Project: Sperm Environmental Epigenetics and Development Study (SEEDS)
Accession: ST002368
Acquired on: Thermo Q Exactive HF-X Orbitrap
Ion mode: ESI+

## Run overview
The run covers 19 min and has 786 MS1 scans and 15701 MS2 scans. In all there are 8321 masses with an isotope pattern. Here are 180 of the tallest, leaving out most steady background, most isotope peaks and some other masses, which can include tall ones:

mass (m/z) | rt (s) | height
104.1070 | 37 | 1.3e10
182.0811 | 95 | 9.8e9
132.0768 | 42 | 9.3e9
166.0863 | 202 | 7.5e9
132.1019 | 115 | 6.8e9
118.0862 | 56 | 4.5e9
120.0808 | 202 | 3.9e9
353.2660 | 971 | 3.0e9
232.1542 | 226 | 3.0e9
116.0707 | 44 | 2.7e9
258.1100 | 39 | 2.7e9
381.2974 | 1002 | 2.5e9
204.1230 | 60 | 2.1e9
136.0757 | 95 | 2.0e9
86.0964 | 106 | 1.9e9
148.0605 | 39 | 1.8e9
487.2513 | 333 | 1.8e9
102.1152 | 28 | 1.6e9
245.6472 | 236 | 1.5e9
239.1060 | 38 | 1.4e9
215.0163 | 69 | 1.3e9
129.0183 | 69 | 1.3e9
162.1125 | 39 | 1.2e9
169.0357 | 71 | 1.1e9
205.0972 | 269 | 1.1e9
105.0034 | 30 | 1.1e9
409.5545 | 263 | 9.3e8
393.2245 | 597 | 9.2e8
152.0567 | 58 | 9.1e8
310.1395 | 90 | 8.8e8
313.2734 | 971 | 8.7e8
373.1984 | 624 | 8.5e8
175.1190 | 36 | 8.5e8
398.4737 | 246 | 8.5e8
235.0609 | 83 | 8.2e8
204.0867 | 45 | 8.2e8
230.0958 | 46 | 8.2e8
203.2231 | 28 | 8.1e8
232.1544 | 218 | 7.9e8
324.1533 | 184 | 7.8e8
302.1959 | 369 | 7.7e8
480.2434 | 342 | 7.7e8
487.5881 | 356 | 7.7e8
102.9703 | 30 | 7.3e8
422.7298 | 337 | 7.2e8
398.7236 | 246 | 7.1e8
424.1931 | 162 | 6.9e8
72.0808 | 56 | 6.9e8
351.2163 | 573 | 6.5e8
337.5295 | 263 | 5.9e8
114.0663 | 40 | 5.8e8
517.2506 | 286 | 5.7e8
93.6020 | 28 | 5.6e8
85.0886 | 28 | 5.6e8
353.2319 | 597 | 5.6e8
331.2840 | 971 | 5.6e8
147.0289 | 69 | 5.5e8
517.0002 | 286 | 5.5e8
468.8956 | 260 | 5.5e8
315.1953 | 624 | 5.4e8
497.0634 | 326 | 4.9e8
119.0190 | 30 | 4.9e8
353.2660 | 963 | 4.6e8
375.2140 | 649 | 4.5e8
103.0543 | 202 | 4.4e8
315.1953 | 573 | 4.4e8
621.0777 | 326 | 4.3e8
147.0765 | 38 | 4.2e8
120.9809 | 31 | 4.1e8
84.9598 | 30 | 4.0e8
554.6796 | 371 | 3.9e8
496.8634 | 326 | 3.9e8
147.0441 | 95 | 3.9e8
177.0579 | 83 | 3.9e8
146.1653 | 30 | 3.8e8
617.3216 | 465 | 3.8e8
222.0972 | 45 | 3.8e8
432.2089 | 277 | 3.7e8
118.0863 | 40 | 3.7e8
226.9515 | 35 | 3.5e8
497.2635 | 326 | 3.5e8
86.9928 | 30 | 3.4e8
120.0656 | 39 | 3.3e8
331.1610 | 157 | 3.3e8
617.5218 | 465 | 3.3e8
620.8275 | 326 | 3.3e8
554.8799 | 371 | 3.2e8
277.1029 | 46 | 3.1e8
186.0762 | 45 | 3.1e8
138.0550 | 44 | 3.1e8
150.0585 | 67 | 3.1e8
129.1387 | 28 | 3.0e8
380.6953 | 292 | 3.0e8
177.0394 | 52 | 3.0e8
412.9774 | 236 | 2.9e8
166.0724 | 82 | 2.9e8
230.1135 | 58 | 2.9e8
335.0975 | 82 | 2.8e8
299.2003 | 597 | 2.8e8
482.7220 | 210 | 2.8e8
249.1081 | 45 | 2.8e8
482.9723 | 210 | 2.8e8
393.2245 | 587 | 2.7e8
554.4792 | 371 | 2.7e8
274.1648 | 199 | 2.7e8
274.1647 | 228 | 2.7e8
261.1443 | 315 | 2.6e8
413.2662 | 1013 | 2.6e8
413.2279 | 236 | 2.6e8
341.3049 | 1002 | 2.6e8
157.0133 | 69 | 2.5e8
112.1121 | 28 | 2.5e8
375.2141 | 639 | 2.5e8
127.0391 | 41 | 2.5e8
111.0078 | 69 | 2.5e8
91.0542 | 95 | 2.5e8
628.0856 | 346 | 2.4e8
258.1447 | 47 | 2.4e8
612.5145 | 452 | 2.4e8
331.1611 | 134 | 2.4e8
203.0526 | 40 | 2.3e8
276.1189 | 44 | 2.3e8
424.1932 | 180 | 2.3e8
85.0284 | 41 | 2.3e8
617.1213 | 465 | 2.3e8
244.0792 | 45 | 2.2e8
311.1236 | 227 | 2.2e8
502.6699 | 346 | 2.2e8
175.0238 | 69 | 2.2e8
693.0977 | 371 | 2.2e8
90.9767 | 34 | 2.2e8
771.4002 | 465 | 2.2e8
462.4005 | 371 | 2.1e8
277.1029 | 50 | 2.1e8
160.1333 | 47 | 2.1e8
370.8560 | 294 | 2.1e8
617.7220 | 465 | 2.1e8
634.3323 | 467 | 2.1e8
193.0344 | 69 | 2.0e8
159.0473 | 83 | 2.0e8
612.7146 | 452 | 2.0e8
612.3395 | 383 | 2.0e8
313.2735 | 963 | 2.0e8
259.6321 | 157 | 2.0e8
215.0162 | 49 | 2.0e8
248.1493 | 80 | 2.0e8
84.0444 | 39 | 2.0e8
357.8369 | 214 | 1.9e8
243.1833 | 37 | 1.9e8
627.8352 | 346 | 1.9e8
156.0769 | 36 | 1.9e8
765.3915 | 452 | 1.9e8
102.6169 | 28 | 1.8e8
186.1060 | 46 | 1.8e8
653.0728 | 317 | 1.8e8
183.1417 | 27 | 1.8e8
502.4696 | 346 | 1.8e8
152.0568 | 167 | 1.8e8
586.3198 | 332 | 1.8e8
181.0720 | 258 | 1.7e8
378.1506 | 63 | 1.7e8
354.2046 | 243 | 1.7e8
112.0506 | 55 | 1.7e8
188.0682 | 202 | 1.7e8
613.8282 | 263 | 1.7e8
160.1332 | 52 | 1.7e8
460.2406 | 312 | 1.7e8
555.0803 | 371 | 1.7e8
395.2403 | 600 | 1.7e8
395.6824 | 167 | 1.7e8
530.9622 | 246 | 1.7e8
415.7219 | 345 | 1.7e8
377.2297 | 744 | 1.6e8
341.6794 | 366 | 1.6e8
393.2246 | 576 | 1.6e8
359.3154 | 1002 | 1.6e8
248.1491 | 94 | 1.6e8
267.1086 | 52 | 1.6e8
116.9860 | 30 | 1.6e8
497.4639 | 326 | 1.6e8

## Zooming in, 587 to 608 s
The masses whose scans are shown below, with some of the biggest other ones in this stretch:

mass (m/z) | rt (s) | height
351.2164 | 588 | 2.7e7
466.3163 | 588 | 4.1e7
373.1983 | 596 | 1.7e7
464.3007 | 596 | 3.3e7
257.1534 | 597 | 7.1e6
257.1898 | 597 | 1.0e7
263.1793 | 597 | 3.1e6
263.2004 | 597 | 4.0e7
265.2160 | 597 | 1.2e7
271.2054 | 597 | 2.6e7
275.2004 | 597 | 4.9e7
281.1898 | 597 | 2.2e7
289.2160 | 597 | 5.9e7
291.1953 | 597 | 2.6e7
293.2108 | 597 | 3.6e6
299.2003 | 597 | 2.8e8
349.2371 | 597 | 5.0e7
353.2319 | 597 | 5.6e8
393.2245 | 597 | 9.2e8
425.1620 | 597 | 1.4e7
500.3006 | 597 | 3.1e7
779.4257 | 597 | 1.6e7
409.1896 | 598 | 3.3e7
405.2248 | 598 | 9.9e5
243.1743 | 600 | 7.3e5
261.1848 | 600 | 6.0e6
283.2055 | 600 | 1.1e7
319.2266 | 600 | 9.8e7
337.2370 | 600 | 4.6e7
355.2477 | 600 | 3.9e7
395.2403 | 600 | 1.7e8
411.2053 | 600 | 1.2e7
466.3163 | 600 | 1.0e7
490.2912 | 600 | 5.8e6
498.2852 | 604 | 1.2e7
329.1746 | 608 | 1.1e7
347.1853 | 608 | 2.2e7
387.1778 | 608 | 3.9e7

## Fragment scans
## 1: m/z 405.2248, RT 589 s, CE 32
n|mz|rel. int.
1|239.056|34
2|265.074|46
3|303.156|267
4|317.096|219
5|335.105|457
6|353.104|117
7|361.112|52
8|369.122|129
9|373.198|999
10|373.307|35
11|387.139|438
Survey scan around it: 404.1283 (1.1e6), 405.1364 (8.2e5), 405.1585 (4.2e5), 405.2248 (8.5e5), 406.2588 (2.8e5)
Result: Ion formula probably C21H34NaO6+. The spectrum may be mixed.

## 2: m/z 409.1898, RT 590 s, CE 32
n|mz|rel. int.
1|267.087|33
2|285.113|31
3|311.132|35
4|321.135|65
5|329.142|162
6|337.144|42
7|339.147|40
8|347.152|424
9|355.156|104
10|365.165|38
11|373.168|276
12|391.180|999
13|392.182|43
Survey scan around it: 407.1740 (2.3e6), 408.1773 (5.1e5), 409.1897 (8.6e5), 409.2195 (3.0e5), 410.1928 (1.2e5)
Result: Likely metal adduct ion. Estimated probability 0.63.

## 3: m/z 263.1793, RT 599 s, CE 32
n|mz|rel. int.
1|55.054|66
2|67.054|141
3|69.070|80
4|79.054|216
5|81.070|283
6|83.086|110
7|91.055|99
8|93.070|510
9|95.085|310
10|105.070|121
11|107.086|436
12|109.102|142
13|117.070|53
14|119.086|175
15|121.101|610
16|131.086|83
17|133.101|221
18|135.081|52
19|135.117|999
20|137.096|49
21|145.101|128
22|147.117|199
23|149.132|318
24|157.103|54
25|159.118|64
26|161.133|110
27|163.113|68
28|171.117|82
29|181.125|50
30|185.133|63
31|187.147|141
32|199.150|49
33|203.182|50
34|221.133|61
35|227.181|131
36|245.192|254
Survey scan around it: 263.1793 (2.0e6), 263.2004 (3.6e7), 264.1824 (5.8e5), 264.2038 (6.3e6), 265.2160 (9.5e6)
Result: The ion is C20H23+. This ion alone may not settle the call. Estimated probability 0.96.
Assigned peaks: m/z 55.054 C4H7+; m/z 67.054 C5H7+ loss of C15H16; m/z 69.070 C5H9+ loss of C15H14; m/z 79.054 C6H7+ loss of C14H16; m/z 81.070 C6H9+ loss of C14H14; m/z 83.086 C6H11+ loss of C14H12; m/z 91.055 C7H7+ loss of C13H16; m/z 93.070 C7H9+ loss of C13H14; m/z 95.085 C7H11+ loss of C13H12; m/z 105.070 C8H9+ loss of C12H14; m/z 107.086 C8H11+ loss of C12H12; m/z 109.102 C8H13+ loss of C12H10; m/z 117.070 C9H9+ loss of C11H14; m/z 119.086 C9H11+ loss of C11H12; m/z 121.101 C9H13+ loss of C11H10; m/z 131.086 C10H11+ loss of C10H12; m/z 133.101 C10H13+ loss of C10H10; m/z 135.117 C10H15+ loss of C10H8; m/z 145.101 C11H13+ loss of C9H10; m/z 147.117 C11H15+ loss of C9H8; m/z 149.132 C11H17+ loss of C9H6; m/z 161.133 C12H17+ loss of C8H6; m/z 171.117 C13H15+ loss of C7H8; m/z 185.133 C14H17+ loss of C6H6; m/z 187.147 C14H19+ loss of C6H4; m/z 221.133 C17H17+ loss of C3H6

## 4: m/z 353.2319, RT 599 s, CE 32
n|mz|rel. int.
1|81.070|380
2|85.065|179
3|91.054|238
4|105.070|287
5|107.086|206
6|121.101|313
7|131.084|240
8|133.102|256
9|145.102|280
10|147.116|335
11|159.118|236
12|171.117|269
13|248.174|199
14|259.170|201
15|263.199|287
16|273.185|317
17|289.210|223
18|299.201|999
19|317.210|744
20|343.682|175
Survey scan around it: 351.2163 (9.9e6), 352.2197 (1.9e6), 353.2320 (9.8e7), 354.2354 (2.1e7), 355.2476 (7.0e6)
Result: The ion is C20H33O5+. Estimated probability 1.00. Class: Fatty Acyls.
Assigned peaks: m/z 81.070 C6H9+; m/z 85.065 C5H9O+; m/z 91.054 C7H7+; m/z 105.070 C8H9+; m/z 107.086 C8H11+; m/z 121.101 C9H13+; m/z 145.102 C11H13+; m/z 147.116 C11H15+; m/z 159.118 C12H15+ loss of C8H18O5; m/z 171.117 C13H15+; m/z 259.170 C17H23O2+; m/z 273.185 C18H25O2+; m/z 299.201 C20H27O2+ loss of 3 H2O; m/z 317.210 C20H29O3+ loss of 2 H2O

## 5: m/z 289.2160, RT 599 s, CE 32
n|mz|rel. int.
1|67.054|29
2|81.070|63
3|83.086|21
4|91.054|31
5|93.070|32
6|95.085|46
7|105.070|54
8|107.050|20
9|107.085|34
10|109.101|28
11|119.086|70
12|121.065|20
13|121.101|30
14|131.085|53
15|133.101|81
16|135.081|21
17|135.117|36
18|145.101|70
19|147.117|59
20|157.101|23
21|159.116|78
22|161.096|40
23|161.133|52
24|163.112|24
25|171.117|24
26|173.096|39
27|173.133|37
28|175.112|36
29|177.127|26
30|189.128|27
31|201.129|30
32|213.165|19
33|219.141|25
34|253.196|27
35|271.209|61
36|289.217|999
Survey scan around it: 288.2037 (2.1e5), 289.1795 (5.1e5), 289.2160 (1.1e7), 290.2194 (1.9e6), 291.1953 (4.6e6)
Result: The ion is C19H29O2+. This ion alone may not settle the call. Estimated probability 0.98.
Assigned peaks: m/z 67.054 C5H7+; m/z 81.070 C6H9+; m/z 83.086 C6H11+; m/z 91.054 C7H7+ loss of C12H22O2; m/z 93.070 C7H9+ loss of C12H20O2; m/z 95.085 C7H11+ loss of C12H18O2; m/z 105.070 C8H9+ loss of C11H20O2; m/z 107.050 C7H7O+ loss of C12H22O; m/z 107.085 C8H11+ loss of C11H18O2; m/z 109.101 C8H13+ loss of C11H16O2; m/z 119.086 C9H11+ loss of C10H18O2; m/z 121.065 C8H9O+ loss of C11H20O; m/z 121.101 C9H13+ loss of C10H16O2; m/z 133.101 C10H13+ loss of C9H16O2; m/z 135.081 C9H11O+ loss of C10H18O; m/z 135.117 C10H15+ loss of C9H14O2; m/z 145.101 C11H13+ loss of C8H16O2; m/z 147.117 C11H15+ loss of C8H14O2; m/z 157.101 C12H13+ loss of C7H16O2; m/z 159.116 C12H15+ loss of C7H14O2; m/z 161.096 C11H13O+ loss of C8H16O; m/z 161.133 C12H17+ loss of C7H12O2; m/z 163.112 C11H15O+ loss of C8H14O; m/z 171.117 C13H15+ loss of C6H14O2; m/z 173.096 C12H13O+ loss of C7H16O; m/z 173.133 C13H17+ loss of C6H12O2; m/z 175.112 C12H15O+ loss of C7H14O; m/z 177.127 C12H17O+ loss of C7H12O; m/z 189.128 C13H17O+ loss of C6H12O; m/z 253.196 C19H25+ loss of 2 H2O; m/z 289.217 C19H29O2+ (precursor)

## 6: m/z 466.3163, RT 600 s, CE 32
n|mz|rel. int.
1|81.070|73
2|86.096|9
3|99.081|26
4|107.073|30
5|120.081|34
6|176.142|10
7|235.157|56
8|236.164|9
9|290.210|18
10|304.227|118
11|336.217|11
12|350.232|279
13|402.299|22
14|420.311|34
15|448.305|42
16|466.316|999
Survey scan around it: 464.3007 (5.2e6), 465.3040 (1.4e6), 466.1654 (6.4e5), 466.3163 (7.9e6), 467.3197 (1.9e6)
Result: The ion is C26H44NO6+. Estimated probability 0.90.
Assigned peaks: m/z 81.070 C6H9+; m/z 99.081 C6H11O+; m/z 107.073 C7H9N+•; m/z 120.081 C8H10N+; m/z 235.157 C14H21NO2+•; m/z 304.227 C19H30NO2+ loss of C7H14O4; m/z 350.232 C20H32NO4+ loss of C6H12O2; m/z 402.299 C25H40NO3+ loss of CH2O2 + H2O; m/z 420.311 C25H42NO4+ loss of CH2O2; m/z 448.305 C26H42NO5+ loss of H2O; m/z 466.316 C26H44NO6+ (precursor)

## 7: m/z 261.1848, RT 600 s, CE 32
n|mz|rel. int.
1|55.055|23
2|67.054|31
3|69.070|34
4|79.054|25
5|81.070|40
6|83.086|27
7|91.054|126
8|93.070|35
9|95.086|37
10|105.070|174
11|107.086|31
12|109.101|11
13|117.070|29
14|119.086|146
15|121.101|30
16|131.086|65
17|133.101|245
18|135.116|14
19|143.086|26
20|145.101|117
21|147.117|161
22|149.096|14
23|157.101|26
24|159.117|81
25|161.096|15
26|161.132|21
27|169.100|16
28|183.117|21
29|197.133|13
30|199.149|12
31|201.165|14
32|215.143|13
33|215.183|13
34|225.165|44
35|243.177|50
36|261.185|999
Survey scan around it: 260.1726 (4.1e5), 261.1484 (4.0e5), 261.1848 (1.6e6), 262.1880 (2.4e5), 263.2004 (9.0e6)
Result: Level 3: related to the [M+H]+ ion of Androsterone, CC12CCC3C(CCC4CC(O)CCC43C)C1CCC2=O, with -C2H6 (-30.0470 Da). That gives C17H24O2 ([M+H]+). The scaffold is a hypothesis.
Assigned peaks: m/z 55.055 C4H7+; m/z 67.054 C5H7+ loss of C12H18O2; m/z 69.070 C5H9+ loss of C12H16O2; m/z 79.054 C6H7+ loss of C11H18O2; m/z 81.070 C6H9+ loss of C11H16O2; m/z 83.086 C6H11+ loss of C11H14O2; m/z 91.054 C7H7+ loss of C10H18O2; m/z 93.070 C7H9+ loss of C10H16O2; m/z 95.086 C7H11+ loss of C10H14O2; m/z 105.070 C8H9+ loss of C9H16O2; m/z 107.086 C8H11+ loss of C9H14O2; m/z 109.101 C8H13+ loss of C9H12O2; m/z 117.070 C9H9+ loss of C8H16O2; m/z 119.086 C9H11+ loss of C8H14O2; m/z 121.101 C9H13+ loss of C8H12O2; m/z 131.086 C10H11+ loss of C7H14O2; m/z 133.101 C10H13+ loss of C7H12O2; m/z 135.116 C10H15+ loss of C7H10O2; m/z 143.086 C11H11+ loss of C6H14O2; m/z 145.101 C11H13+ loss of C6H12O2; m/z 147.117 C11H15+ loss of C6H10O2; m/z 157.101 C12H13+ loss of C5H12O2; m/z 159.117 C12H15+ loss of C5H10O2; m/z 161.132 C12H17+ loss of C5H8O2; m/z 183.117 C14H15+; m/z 197.133 C15H17+; m/z 199.149 C15H19+ loss of C2H6O2; m/z 201.165 C15H21+ loss of C2H4O2; m/z 261.185 C17H25O2+ (precursor)

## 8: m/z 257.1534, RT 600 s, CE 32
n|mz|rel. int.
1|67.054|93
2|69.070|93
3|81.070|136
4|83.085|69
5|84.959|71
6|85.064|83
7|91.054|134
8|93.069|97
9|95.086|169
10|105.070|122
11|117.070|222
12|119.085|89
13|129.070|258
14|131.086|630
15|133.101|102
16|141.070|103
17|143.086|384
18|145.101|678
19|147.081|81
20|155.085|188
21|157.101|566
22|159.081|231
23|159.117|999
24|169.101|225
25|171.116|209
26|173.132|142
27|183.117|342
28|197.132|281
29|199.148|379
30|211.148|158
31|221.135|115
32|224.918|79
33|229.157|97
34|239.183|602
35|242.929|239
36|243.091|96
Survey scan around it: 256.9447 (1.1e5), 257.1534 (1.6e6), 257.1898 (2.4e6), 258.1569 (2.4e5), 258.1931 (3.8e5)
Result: The ion is C17H21O2+. Estimated probability 1.00.
Assigned peaks: m/z 67.054 C5H7+ loss of C12H14O2; m/z 69.070 C5H9+ loss of C12H12O2; m/z 81.070 C6H9+ loss of C11H12O2; m/z 83.085 C6H11+ loss of C11H10O2; m/z 85.064 C5H9O+ loss of C12H12O; m/z 91.054 C7H7+ loss of C10H14O2; m/z 93.069 C7H9+ loss of C10H12O2; m/z 95.086 C7H11+ loss of C10H10O2; m/z 105.070 C8H9+ loss of C9H12O2; m/z 117.070 C9H9+ loss of C8H12O2; m/z 119.085 C9H11+ loss of C8H10O2; m/z 129.070 C10H9+ loss of C7H12O2; m/z 131.086 C10H11+ loss of C7H10O2; m/z 133.101 C10H13+ loss of C7H8O2; m/z 141.070 C11H9+ loss of C6H12O2; m/z 143.086 C11H11+ loss of C6H10O2; m/z 145.101 C11H13+ loss of C6H8O2; m/z 147.081 C10H11O+ loss of C7H10O; m/z 155.085 C12H11+ loss of C5H10O2; m/z 157.101 C12H13+ loss of C5H8O2; m/z 159.081 C11H11O+ loss of C6H10O; m/z 159.117 C12H15+ loss of C5H6O2; m/z 169.101 C13H13+ loss of C4H8O2; m/z 173.132 C13H17+ loss of C4H4O2; m/z 183.117 C14H15+ loss of C3H6O2; m/z 197.132 C15H17+ loss of C2H4O2; m/z 199.148 C15H19+ loss of C2H2O2; m/z 211.148 C16H19+ loss of CH2O2

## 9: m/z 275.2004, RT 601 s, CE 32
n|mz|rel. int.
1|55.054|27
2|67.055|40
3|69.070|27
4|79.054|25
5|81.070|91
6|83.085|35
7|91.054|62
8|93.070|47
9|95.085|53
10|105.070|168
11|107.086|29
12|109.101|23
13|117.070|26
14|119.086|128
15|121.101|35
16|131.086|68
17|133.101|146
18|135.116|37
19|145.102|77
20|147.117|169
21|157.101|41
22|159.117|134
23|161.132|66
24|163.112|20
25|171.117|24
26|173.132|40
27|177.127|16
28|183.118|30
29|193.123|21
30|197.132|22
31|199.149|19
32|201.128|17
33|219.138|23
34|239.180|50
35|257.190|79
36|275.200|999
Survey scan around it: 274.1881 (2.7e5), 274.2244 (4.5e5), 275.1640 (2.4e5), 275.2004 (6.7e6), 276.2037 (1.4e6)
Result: The ion is C18H27O2+. Estimated probability 1.00. Class: Fatty Acyls.
Assigned peaks: m/z 55.054 C4H7+; m/z 67.055 C5H7+; m/z 69.070 C5H9+; m/z 79.054 C6H7+ loss of C12H20O2; m/z 81.070 C6H9+ loss of C12H18O2; m/z 83.085 C6H11+ loss of C12H16O2; m/z 91.054 C7H7+ loss of C11H20O2; m/z 93.070 C7H9+ loss of C11H18O2; m/z 95.085 C7H11+ loss of C11H16O2; m/z 105.070 C8H9+ loss of C10H18O2; m/z 107.086 C8H11+ loss of C10H16O2; m/z 109.101 C8H13+ loss of C10H14O2; m/z 117.070 C9H9+ loss of C9H18O2; m/z 119.086 C9H11+ loss of C9H16O2; m/z 121.101 C9H13+ loss of C9H14O2; m/z 131.086 C10H11+ loss of C8H16O2; m/z 133.101 C10H13+ loss of C8H14O2; m/z 135.116 C10H15+ loss of C8H12O2; m/z 145.102 C11H13+ loss of C7H14O2; m/z 147.117 C11H15+ loss of C7H12O2; m/z 157.101 C12H13+ loss of C6H14O2; m/z 159.117 C12H15+ loss of C6H12O2; m/z 161.132 C12H17+ loss of C6H10O2; m/z 163.112 C11H15O+ loss of C7H12O; m/z 171.117 C13H15+ loss of C5H12O2; m/z 173.132 C13H17+ loss of C5H10O2; m/z 177.127 C12H17O+ loss of C6H10O; m/z 193.123 C12H17O2+ loss of C6H10; m/z 197.132 C15H17+; m/z 199.149 C15H19+ loss of C3H8O2; m/z 201.128 C14H17O+ loss of C4H10O; m/z 219.138 C14H19O2+ loss of C4H8; m/z 239.180 C18H23+ loss of 2 H2O; m/z 257.190 C18H25O+ loss of H2O; m/z 275.200 C18H27O2+ (precursor)

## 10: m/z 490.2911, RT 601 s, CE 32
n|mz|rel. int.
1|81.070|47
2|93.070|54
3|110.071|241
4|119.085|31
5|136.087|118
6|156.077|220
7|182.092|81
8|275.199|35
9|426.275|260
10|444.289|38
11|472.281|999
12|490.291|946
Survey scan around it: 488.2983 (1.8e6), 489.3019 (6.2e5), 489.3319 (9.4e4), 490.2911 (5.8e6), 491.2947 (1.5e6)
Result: The ion is C26H40N3O6+. Estimated probability 0.99.
Assigned peaks: m/z 81.070 C6H9+; m/z 93.070 C7H9+; m/z 110.071 C5H8N3+; m/z 136.087 C7H10N3+; m/z 156.077 C6H10N3O2+; m/z 182.092 C8H12N3O2+; m/z 426.275 C25H36N3O3+ loss of CH2O2 + H2O; m/z 472.281 C26H38N3O5+ loss of H2O; m/z 490.291 C26H40N3O6+ (precursor)

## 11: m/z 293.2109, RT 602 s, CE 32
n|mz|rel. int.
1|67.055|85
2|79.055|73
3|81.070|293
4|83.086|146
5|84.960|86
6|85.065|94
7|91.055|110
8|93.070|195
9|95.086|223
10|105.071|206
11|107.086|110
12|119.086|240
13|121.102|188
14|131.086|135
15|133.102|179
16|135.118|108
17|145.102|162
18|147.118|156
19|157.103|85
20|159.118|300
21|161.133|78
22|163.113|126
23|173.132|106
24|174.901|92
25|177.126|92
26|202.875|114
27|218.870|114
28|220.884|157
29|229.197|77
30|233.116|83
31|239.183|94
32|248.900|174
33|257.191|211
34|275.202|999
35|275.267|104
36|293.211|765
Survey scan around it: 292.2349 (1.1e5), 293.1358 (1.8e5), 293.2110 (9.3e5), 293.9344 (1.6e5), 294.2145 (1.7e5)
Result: The ion is C18H29O3+. Estimated probability 1.00.
Assigned peaks: m/z 67.055 C5H7+; m/z 79.055 C6H7+; m/z 81.070 C6H9+; m/z 83.086 C6H11+; m/z 85.065 C5H9O+; m/z 91.055 C7H7+; m/z 93.070 C7H9+; m/z 95.086 C7H11+ loss of C11H18O3; m/z 105.071 C8H9+ loss of C10H20O3; m/z 107.086 C8H11+ loss of C10H18O3; m/z 119.086 C9H11+ loss of C9H18O3; m/z 121.102 C9H13+ loss of C9H16O3; m/z 131.086 C10H11+ loss of C8H18O3; m/z 133.102 C10H13+ loss of C8H16O3; m/z 135.118 C10H15+ loss of C8H14O3; m/z 145.102 C11H13+ loss of C7H16O3; m/z 159.118 C12H15+ loss of C6H14O3; m/z 161.133 C12H17+ loss of C6H12O3; m/z 163.113 C11H15O+ loss of C7H14O2; m/z 173.132 C13H17+ loss of C5H12O3; m/z 275.202 C18H27O2+ loss of H2O; m/z 293.211 C18H29O3+ (precursor)

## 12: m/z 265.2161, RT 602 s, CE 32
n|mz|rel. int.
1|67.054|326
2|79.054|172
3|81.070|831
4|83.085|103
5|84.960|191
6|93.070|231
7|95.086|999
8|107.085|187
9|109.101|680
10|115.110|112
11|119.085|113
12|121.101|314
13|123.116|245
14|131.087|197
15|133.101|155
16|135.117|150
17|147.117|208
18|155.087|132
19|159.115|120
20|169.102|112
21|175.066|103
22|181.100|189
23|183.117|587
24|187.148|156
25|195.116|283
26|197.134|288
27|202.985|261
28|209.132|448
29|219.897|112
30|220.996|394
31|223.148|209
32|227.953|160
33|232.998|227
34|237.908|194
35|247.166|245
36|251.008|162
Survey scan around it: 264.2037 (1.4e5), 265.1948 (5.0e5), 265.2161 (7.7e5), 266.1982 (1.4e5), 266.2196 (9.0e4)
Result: The ion is C17H29O2+. Estimated probability 1.00.
Assigned peaks: m/z 67.054 C5H7+ loss of C12H22O2; m/z 79.054 C6H7+ loss of C11H22O2; m/z 81.070 C6H9+ loss of C11H20O2; m/z 83.085 C6H11+ loss of C11H18O2; m/z 93.070 C7H9+ loss of C10H20O2; m/z 95.086 C7H11+ loss of C10H18O2; m/z 107.085 C8H11+ loss of C9H18O2; m/z 109.101 C8H13+ loss of C9H16O2; m/z 119.085 C9H11+ loss of C8H18O2; m/z 121.101 C9H13+ loss of C8H16O2; m/z 123.116 C9H15+ loss of C8H14O2; m/z 131.087 C10H11+; m/z 133.101 C10H13+ loss of C7H16O2; m/z 135.117 C10H15+ loss of C7H14O2; m/z 147.117 C11H15+ loss of C6H14O2; m/z 187.148 C14H19+

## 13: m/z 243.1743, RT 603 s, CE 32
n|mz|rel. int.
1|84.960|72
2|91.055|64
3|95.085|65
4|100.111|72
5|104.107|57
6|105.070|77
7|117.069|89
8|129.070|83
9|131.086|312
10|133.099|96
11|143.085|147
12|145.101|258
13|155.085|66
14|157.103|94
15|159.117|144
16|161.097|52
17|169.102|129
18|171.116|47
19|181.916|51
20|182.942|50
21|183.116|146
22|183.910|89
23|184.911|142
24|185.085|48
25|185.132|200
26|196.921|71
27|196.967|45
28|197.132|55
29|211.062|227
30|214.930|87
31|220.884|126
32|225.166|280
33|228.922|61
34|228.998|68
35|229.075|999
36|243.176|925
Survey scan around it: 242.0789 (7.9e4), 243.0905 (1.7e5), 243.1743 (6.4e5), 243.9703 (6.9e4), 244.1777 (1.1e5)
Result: Comes out with scan 7, and together they fit one molecule, C17H24O2, as [M+H]+ there and [M+H-H2O]+ here. So this ion is probably C17H23O+.

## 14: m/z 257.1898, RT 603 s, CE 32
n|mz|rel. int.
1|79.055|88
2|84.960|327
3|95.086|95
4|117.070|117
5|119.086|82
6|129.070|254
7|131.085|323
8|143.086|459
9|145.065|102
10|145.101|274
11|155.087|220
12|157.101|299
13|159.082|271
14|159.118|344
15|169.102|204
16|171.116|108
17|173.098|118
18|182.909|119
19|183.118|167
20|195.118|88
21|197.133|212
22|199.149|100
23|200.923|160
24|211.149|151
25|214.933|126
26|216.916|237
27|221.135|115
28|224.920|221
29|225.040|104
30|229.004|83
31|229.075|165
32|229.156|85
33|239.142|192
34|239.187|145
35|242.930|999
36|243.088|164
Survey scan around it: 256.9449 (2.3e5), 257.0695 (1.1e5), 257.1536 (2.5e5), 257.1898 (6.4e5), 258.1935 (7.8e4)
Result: Elutes with scan 9, which has this ion among its fragments, so it may be a piece broken off in the ion source. From this scan alone: The ion is C18H25O+. This ion alone may not settle the call. The spectrum may be mixed.

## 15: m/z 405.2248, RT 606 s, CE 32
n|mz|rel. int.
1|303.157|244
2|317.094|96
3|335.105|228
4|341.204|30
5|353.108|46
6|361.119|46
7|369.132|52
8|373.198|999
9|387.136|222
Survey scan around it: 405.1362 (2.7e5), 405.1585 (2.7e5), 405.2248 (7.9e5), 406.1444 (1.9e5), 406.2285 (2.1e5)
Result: Ion formula probably C21H34NaO6+. Estimated probability 0.64.
Assigned peaks: m/z 303.157 C16H24NaO4+ loss of C5H10O2; m/z 373.198 C20H30NaO5+ loss of CH4O

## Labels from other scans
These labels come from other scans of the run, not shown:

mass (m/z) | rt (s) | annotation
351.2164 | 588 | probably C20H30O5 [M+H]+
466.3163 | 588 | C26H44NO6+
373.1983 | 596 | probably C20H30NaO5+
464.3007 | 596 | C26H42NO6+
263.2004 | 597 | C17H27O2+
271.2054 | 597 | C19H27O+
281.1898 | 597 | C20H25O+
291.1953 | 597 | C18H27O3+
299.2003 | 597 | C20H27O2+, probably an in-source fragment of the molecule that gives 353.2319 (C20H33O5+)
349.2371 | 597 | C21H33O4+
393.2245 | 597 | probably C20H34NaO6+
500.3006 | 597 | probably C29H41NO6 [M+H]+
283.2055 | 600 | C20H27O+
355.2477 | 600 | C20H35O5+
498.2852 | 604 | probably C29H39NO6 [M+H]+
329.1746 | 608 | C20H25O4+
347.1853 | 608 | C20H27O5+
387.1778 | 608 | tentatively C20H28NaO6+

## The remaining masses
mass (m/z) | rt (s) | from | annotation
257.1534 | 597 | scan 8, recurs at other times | C17H21O2+ (perhaps background, or a peak's tail)
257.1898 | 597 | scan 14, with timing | probably [M+H-2H2O]+ of the molecule that gives 293.2108 (C18H28O3)
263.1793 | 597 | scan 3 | probably C20H23+
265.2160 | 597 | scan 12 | C17H29O2+
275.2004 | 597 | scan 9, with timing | probably [M+H-H2O]+ of the molecule that gives 293.2108 (C18H28O3)
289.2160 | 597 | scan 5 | probably C19H29O2+
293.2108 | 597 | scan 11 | C18H29O3+, which with 275.2004 and 257.1898 fits [M+H]+ of C18H28O3
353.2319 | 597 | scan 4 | C20H33O5+
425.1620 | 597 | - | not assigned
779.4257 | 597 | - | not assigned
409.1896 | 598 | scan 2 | probably a metal adduct ion
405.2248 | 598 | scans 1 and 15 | tentatively C21H34NaO6+ (the spectrum may be mixed)
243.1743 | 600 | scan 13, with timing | probably [M+H-H2O]+ of the molecule that gives 261.1848 (C17H24O2)
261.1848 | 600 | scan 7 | probably C17H24O2 [M+H]+
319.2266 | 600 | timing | probably [M+H-2H2O]+ of the molecule that gives 355.2477 (C20H34O5)
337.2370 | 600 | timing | probably [M+H-H2O]+ of the molecule that gives 355.2477 (C20H34O5)
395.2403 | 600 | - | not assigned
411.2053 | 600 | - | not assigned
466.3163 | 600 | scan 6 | C26H44NO6+
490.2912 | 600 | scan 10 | C26H40N3O6+

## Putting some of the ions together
- At 597 s, 3 masses probably come from one molecule, C18H28O3: 293.2108 [M+H]+, 275.2004 [M+H-H2O]+ and 257.1898 [M+H-2H2O]+.
- At 600 s, 2 masses probably come from one molecule, C17H24O2: 261.1848 [M+H]+ and 243.1743 [M+H-H2O]+.
- At 600 s, 3 masses probably come from one molecule, C20H34O5: 355.2477 [M+H]+, 337.2370 [M+H-H2O]+ and 319.2266 [M+H-2H2O]+.